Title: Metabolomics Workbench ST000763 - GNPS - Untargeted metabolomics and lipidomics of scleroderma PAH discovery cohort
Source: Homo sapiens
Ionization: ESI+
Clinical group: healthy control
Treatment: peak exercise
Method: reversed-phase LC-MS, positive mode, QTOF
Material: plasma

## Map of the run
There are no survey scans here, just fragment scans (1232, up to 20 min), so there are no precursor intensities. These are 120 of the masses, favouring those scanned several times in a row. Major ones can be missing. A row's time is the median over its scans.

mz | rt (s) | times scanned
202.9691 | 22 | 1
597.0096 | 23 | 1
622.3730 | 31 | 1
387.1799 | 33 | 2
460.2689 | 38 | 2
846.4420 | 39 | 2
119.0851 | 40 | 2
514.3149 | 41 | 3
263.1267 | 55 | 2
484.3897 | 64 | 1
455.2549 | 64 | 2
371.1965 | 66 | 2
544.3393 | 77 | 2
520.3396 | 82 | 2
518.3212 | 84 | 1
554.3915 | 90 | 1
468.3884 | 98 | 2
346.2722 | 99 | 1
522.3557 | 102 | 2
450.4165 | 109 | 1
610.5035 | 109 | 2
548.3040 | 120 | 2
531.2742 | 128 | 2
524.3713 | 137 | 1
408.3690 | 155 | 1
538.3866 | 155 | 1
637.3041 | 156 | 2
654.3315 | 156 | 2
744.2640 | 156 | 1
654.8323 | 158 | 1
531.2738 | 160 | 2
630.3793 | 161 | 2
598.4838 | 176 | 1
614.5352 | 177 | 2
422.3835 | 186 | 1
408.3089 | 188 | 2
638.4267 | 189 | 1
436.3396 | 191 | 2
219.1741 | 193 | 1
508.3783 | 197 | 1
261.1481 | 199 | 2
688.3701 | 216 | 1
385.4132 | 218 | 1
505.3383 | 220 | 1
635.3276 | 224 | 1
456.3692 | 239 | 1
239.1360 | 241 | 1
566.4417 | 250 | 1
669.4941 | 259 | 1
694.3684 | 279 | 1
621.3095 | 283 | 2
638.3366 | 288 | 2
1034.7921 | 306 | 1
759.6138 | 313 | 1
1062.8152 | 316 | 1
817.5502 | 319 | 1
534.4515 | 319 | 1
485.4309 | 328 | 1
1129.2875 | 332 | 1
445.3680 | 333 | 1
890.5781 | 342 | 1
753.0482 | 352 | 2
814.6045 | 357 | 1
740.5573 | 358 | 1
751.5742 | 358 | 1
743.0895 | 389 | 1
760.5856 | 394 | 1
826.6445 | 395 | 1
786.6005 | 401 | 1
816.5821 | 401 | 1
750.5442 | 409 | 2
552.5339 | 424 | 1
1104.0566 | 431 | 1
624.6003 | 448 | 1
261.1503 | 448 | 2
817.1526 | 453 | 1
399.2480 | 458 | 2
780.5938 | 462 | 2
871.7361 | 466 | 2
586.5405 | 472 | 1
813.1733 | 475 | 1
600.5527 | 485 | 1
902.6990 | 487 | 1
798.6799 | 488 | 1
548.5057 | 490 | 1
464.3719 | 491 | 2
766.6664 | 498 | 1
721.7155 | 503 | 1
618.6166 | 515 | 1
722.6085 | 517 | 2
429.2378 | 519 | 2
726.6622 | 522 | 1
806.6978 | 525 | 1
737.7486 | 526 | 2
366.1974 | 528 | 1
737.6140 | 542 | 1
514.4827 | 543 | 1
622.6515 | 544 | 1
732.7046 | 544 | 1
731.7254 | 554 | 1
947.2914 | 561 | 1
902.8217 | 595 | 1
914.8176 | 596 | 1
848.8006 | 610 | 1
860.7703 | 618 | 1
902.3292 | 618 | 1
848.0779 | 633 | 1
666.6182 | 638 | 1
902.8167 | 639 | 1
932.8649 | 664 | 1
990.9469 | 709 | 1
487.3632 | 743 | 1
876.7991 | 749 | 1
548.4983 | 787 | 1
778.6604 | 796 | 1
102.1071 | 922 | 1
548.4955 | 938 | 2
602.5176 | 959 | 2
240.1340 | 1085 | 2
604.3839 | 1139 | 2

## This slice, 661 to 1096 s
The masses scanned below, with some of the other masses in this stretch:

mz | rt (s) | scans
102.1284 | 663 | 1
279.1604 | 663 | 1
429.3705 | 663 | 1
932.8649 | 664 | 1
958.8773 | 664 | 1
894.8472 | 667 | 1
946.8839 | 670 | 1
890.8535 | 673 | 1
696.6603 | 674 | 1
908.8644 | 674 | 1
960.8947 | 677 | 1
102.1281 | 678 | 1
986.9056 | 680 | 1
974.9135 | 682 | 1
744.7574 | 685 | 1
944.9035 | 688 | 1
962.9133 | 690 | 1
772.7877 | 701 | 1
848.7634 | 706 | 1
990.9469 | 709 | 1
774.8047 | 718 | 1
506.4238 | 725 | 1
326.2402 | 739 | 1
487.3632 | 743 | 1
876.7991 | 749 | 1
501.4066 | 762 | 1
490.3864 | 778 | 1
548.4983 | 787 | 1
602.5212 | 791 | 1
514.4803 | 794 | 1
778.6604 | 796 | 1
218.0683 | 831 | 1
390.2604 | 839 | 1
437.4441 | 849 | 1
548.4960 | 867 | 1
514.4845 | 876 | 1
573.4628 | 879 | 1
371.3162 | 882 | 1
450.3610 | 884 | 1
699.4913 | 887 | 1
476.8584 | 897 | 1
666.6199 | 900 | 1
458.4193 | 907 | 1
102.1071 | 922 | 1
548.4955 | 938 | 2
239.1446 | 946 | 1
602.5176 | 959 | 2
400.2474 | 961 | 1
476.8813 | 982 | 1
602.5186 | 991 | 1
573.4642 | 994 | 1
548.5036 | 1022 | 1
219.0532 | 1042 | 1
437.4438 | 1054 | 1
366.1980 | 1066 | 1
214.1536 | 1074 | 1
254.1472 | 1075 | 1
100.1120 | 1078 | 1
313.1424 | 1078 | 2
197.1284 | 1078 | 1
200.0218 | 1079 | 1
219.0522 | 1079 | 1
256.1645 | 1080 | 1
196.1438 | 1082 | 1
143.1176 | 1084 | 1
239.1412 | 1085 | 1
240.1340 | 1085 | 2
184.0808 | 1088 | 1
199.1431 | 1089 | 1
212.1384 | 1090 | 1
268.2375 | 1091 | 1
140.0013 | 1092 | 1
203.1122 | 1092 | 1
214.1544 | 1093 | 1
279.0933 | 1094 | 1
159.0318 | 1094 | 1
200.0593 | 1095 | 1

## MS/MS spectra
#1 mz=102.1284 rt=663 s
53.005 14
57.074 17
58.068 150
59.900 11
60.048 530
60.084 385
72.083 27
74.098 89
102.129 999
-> Ion formula probably C6H16N+. Some main peaks are unassigned, so the spectrum may be mixed.

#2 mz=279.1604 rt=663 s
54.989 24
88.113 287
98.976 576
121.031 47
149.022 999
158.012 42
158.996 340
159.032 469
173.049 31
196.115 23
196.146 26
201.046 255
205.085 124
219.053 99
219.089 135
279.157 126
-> Likely calcium adduct ion: CaC10H27N2O4+.

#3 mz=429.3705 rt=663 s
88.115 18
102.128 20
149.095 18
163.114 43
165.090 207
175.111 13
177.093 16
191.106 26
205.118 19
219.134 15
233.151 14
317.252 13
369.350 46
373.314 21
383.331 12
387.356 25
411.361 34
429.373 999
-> Composition C29H49O2+; not identified further. This scan alone may not settle the call.

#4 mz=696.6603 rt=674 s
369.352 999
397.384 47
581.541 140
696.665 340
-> A weak lead: CE 20:1, C47H82O2, [M+NH4]+.
Annotated peaks:
369.352 C27H45+
397.384 C29H49+
696.665 C47H86NO2+ precursor

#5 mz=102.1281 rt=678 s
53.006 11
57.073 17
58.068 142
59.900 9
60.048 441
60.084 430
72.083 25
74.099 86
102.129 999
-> Ion formula probably C6H16N+. Some main peaks are unassigned, so the spectrum may be mixed.

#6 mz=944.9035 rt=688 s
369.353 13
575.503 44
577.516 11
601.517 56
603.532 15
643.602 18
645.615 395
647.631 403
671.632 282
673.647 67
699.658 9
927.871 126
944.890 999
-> Ion formula probably C61H118NO5+.
Annotated peaks:
575.503 C37H67O4+
643.602 C43H79O3+
647.631 C43H83O3+
671.632 C45H83O3+
673.647 C45H85O3+
927.871 C61H115O5+ (loss of NH3)
944.890 C61H118NO5+ precursor

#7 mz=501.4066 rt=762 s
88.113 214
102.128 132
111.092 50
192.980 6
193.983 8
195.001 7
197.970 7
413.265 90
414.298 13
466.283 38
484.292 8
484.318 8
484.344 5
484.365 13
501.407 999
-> By mass alone: 111.092 C6H11N2+, 102.128 C6H16N+, 88.113 C5H14N+. No confident formula. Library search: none.

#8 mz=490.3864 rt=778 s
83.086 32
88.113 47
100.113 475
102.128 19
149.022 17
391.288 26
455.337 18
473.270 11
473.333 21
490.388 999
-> Likely formula C30H51NO4 ([M+H]+, ion C30H52NO4+).
Annotated peaks:
83.086 C6H11+
88.113 C5H14N+
100.113 C6H14N+
490.388 C30H52NO4+ precursor

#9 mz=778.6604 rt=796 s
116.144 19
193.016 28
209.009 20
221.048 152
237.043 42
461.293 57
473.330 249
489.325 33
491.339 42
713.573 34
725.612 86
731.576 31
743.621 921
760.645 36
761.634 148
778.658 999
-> Mass differences fit NH3 to 761.634, H2O + NH3 to 743.621. No confident formula. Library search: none.

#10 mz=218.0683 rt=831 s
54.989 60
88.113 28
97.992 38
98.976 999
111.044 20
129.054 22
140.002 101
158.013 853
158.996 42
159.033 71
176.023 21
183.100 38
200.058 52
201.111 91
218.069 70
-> Likely calcium adduct ion: CaC5H17NO4Na+.

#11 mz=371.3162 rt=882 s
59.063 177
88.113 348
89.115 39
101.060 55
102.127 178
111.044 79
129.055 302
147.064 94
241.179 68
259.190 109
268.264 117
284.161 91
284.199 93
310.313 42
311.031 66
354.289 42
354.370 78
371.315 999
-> Ion formula probably C22H43O4+.

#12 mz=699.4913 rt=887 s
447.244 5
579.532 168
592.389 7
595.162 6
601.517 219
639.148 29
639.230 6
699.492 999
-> Likely formula C37H73O8P ([M+Na]+, ion C37H73NaO8P+). This scan alone may not settle the call.
Annotated peaks:
579.532 C35H72NaO4+ (loss of C2HO4P)
601.517 C37H70NaO4+ (loss of H3PO4)
699.492 C37H73NaO8P+ precursor

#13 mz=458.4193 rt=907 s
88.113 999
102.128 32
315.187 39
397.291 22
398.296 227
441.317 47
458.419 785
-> By mass alone: 88.113 C5H14N+. Formula candidates: C27H56NO4+ 0.62. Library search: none.

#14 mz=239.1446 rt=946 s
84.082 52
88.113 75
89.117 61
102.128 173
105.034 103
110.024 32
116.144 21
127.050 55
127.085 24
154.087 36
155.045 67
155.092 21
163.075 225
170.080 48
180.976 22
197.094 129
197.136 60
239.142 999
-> By mass alone: 116.144 C7H18N+, 102.128 C6H16N+. No confident formula. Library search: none.

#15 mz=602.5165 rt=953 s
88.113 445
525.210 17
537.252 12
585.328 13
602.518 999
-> By mass alone: 88.113 C5H14N+. Formula candidates: C38H68NO4+ 0.29. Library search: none.

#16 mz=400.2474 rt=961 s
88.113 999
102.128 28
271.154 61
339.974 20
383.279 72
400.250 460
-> By mass alone: 88.113 C5H14N+. Formula candidates: C17H39NO7P+ 0.20. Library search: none.

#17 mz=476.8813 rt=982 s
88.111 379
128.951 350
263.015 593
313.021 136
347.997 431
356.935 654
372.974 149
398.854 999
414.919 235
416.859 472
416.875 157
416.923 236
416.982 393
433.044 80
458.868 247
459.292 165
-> Reads as inorganic or metal-containing ion.

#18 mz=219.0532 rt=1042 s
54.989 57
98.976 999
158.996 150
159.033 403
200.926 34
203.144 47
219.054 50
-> Reads as metal adduct ion.

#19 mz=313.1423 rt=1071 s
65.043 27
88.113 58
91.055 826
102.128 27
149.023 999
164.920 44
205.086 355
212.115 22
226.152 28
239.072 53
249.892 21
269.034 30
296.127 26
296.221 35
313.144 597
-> Likely Benzyl butyl phthalate, CCCCOC(=O)c1ccccc1C(=O)OCc1ccccc1 or a close isomer (C19H20O4, [M+H]+). Class: Benzene and substituted derivatives. This scan alone may not settle the call.
Annotated peaks:
91.055 C7H7+
149.023 C8H5O3+ (loss of C11H16O)
205.086 C12H13O3+ (loss of C7H8O)
313.144 C19H21O4+ precursor

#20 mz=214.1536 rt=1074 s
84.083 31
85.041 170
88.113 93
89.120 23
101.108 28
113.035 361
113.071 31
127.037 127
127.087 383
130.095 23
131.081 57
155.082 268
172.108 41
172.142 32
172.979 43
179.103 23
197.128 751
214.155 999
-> Ion formula probably C10H20N3O2+.
Annotated peaks:
88.113 C5H14N+ (loss of C5H6N2O2)
113.035 C4H5N2O2+ (loss of C6H15N)
113.071 C5H9N2O+ (loss of C5H11NO)
127.087 C6H11N2O+ (loss of C4H9NO)
155.082 C7H11N2O2+ (loss of C3H9N)
172.108 C7H14N3O2+ (loss of C3H6)
197.128 C10H17N2O2+ (loss of NH3)
214.155 C10H20N3O2+ precursor

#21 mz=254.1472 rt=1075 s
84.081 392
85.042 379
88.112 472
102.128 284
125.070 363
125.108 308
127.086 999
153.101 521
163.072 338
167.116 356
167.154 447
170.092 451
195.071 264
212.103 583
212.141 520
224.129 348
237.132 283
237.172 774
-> By mass alone: 125.108 C7H13N2+, 102.128 C6H16N+, 88.112 C5H14N+, 84.081 C5H10N+. No confident formula. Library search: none.

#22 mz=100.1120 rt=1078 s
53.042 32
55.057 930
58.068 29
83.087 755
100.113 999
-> Composition C6H14N+; not identified further. This scan alone may not settle the call.

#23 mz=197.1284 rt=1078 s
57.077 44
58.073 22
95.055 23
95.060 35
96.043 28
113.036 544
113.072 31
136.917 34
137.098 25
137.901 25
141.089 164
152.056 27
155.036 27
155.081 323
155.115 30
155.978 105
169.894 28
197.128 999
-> Ion formula probably C10H17N2O2+. This scan alone may not settle the call.

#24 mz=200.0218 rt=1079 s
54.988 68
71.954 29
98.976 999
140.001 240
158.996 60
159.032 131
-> Likely calcium adduct ion: CaC6H10NO4+.

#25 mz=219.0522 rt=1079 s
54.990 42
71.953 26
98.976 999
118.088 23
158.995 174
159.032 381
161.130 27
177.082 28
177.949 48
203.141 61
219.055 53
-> Reads as metal adduct ion.

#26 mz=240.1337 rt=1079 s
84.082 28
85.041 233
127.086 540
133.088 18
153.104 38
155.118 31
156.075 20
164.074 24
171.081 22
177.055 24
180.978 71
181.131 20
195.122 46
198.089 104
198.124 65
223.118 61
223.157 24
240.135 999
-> Mass differences fit C2H2O to 198.124. By mass alone: 84.082 C5H10N+. No confident formula. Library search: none.

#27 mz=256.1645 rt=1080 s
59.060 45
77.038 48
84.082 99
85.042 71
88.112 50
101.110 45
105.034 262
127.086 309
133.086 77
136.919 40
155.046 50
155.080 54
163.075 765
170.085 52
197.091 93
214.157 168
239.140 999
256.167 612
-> Ion formula probably C12H22N3O3+.
Annotated peaks:
59.060 C2H7N2+ (loss of C10H15NO3)
77.038 C6H5+ (loss of C6H17N3O3)
88.112 C5H14N+ (loss of C7H8N2O3)
105.034 C7H5O+
155.046 C6H7N2O3+ (loss of C6H15N)
163.075 C10H11O2+
239.140 C12H19N2O3+ (loss of NH3)
256.167 C12H22N3O3+ precursor

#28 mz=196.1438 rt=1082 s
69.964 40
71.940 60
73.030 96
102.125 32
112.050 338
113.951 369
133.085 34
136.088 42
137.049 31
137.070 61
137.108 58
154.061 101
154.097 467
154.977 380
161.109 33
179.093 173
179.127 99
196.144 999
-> Mass differences fit C3H6 to 154.097, C3H9N to 137.070. By mass alone: 154.097 C7H12N3O+, 137.108 C8H13N2+, 112.050 C4H6N3O+. No confident formula. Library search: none.

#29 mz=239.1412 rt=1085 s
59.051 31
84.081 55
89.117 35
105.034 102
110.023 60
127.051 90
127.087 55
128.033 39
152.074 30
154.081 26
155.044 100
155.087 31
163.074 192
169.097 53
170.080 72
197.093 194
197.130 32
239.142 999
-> Mass differences fit C2H2O to 197.130, C3H6 to 197.093. By mass alone: 127.087 C6H11N2O+, 84.081 C5H10N+. No confident formula. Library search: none.

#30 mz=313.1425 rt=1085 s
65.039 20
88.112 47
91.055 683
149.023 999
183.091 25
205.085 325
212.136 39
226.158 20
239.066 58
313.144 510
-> Likely Benzyl butyl phthalate, CCCCOC(=O)c1ccccc1C(=O)OCc1ccccc1 or a close isomer (C19H20O4, [M+H]+). Class: Benzene and substituted derivatives. This scan alone may not settle the call.
Annotated peaks:
91.055 C7H7+
149.023 C8H5O3+ (loss of C11H16O)
313.144 C19H21O4+ precursor

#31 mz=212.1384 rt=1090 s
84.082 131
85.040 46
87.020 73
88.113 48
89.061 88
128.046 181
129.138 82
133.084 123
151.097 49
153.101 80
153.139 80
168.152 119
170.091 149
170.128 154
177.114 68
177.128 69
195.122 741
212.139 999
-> Mass differences fit C2H2O to 170.128, C3H6 to 170.091. By mass alone: 153.139 C9H17N2+, 129.138 C7H17N2+, 89.061 C4H9O2+, 85.040 C3H5N2O+. No confident formula. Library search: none.

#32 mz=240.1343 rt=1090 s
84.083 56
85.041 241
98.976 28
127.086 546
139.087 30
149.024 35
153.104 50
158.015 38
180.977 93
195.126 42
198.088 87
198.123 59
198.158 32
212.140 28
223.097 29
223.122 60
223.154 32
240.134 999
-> Ion formula probably C11H18N3O3+.
Annotated peaks:
85.041 C3H5N2O+ (loss of C8H13NO2)
127.086 C6H11N2O+ (loss of C5H7NO2)
139.087 C7H11N2O+ (loss of C4H7NO2)
198.088 C8H12N3O3+ (loss of C3H6)
198.123 C9H16N3O2+ (loss of C2H2O)
212.140 C10H18N3O2+ (loss of CO)
240.134 C11H18N3O3+ precursor

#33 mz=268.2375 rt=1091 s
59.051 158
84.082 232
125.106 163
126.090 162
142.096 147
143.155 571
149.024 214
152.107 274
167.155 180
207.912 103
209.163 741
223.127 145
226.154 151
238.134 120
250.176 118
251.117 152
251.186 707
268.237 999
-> Mass differences fit C3H9N to 209.163. By mass alone: 167.155 C10H19N2+, 143.155 C8H19N2+. No confident formula. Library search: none.

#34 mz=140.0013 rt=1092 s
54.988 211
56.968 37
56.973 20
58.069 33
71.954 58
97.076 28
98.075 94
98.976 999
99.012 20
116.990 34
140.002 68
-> Reads as inorganic or metal-containing ion.

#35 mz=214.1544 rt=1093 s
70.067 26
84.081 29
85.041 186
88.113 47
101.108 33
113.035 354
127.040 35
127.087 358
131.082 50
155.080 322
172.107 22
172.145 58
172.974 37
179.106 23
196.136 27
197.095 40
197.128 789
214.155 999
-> Ion formula probably C10H20N3O2+.
Annotated peaks:
88.113 C5H14N+ (loss of C5H6N2O2)
101.108 C5H13N2+ (loss of C5H7NO2)
113.035 C4H5N2O2+ (loss of C6H15N)
127.087 C6H11N2O+ (loss of C4H9NO)
131.082 C5H11N2O2+ (loss of C5H9N)
172.145 C8H18N3O+ (loss of C2H2O)
197.128 C10H17N2O2+ (loss of NH3)
214.155 C10H20N3O2+ precursor

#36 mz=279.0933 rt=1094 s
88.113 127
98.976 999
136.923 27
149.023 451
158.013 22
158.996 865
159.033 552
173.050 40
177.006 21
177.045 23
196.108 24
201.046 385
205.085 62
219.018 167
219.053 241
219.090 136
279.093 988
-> Composition C18H16OP+; not identified further. Some main peaks are unassigned, so the spectrum may be mixed.

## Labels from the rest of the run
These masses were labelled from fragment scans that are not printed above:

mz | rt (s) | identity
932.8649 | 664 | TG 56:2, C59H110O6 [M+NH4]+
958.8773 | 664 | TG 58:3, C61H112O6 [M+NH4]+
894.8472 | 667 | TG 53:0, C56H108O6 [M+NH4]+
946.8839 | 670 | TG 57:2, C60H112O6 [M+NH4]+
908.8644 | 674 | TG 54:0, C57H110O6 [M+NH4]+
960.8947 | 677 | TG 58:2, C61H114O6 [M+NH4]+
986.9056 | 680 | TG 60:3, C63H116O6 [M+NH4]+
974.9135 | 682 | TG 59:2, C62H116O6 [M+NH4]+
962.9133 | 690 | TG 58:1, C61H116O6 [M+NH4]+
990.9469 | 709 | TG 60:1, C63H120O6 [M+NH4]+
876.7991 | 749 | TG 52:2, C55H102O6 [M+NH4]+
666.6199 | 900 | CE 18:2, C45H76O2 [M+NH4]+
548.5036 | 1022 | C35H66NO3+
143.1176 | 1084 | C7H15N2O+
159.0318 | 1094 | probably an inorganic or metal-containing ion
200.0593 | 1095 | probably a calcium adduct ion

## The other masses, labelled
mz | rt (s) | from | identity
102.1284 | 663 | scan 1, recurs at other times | tentatively C6H16N+ (the spectrum may be mixed) (perhaps background, or a peak's tail)
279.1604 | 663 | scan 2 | probably a calcium adduct ion
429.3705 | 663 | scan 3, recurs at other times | probably C29H49O2+ (perhaps background, or a peak's tail)
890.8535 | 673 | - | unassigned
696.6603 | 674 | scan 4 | tentatively CE 20:1, C47H82O2 [M+NH4]+
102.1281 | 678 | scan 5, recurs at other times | tentatively C6H16N+ (the spectrum may be mixed) (perhaps background, or a peak's tail)
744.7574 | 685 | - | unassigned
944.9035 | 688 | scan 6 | tentatively C61H118NO5+
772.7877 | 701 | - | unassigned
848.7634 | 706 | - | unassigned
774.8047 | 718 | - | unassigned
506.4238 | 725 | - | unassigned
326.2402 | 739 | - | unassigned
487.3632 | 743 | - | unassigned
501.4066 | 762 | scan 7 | unassigned
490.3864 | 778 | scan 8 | probably C30H51NO4 [M+H]+
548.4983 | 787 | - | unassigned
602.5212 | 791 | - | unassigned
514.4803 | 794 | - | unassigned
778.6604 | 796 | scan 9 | unassigned
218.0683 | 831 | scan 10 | probably a calcium adduct ion
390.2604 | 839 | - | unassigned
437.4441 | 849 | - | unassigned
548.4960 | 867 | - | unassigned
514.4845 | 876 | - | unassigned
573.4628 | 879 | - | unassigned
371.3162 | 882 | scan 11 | tentatively C22H43O4+
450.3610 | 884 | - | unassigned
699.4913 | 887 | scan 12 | probably C37H73O8P [M+Na]+
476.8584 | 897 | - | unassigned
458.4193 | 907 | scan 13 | unassigned
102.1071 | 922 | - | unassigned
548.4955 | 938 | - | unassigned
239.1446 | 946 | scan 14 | unassigned
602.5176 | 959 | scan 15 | unassigned
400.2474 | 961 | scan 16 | unassigned
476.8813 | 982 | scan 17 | probably an inorganic or metal-containing ion
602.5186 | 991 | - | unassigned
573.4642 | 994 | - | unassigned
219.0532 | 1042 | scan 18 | probably a metal adduct ion
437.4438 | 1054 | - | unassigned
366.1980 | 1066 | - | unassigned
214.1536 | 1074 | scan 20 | tentatively C10H20N3O2+
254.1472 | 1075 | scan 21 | unassigned
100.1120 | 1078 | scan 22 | probably C6H14N+
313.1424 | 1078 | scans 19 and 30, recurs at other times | likely Benzyl butyl phthalate or an isomer, C19H20O4 [M+H]+, usually a lab contaminant (perhaps background, or a peak's tail)
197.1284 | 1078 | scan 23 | tentatively C10H17N2O2+
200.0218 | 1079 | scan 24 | probably a calcium adduct ion
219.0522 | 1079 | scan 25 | probably a metal adduct ion
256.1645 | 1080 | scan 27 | tentatively C12H22N3O3+
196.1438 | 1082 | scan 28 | unassigned
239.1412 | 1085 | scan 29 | unassigned
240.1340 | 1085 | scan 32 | tentatively C11H18N3O3+
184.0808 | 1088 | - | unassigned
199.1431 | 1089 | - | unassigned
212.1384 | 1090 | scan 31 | unassigned
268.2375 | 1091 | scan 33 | unassigned
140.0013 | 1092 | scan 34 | probably an inorganic or metal-containing ion
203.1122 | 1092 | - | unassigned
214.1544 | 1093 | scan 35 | tentatively C10H20N3O2+
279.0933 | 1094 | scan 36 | probably C18H16OP+ (the spectrum may be mixed)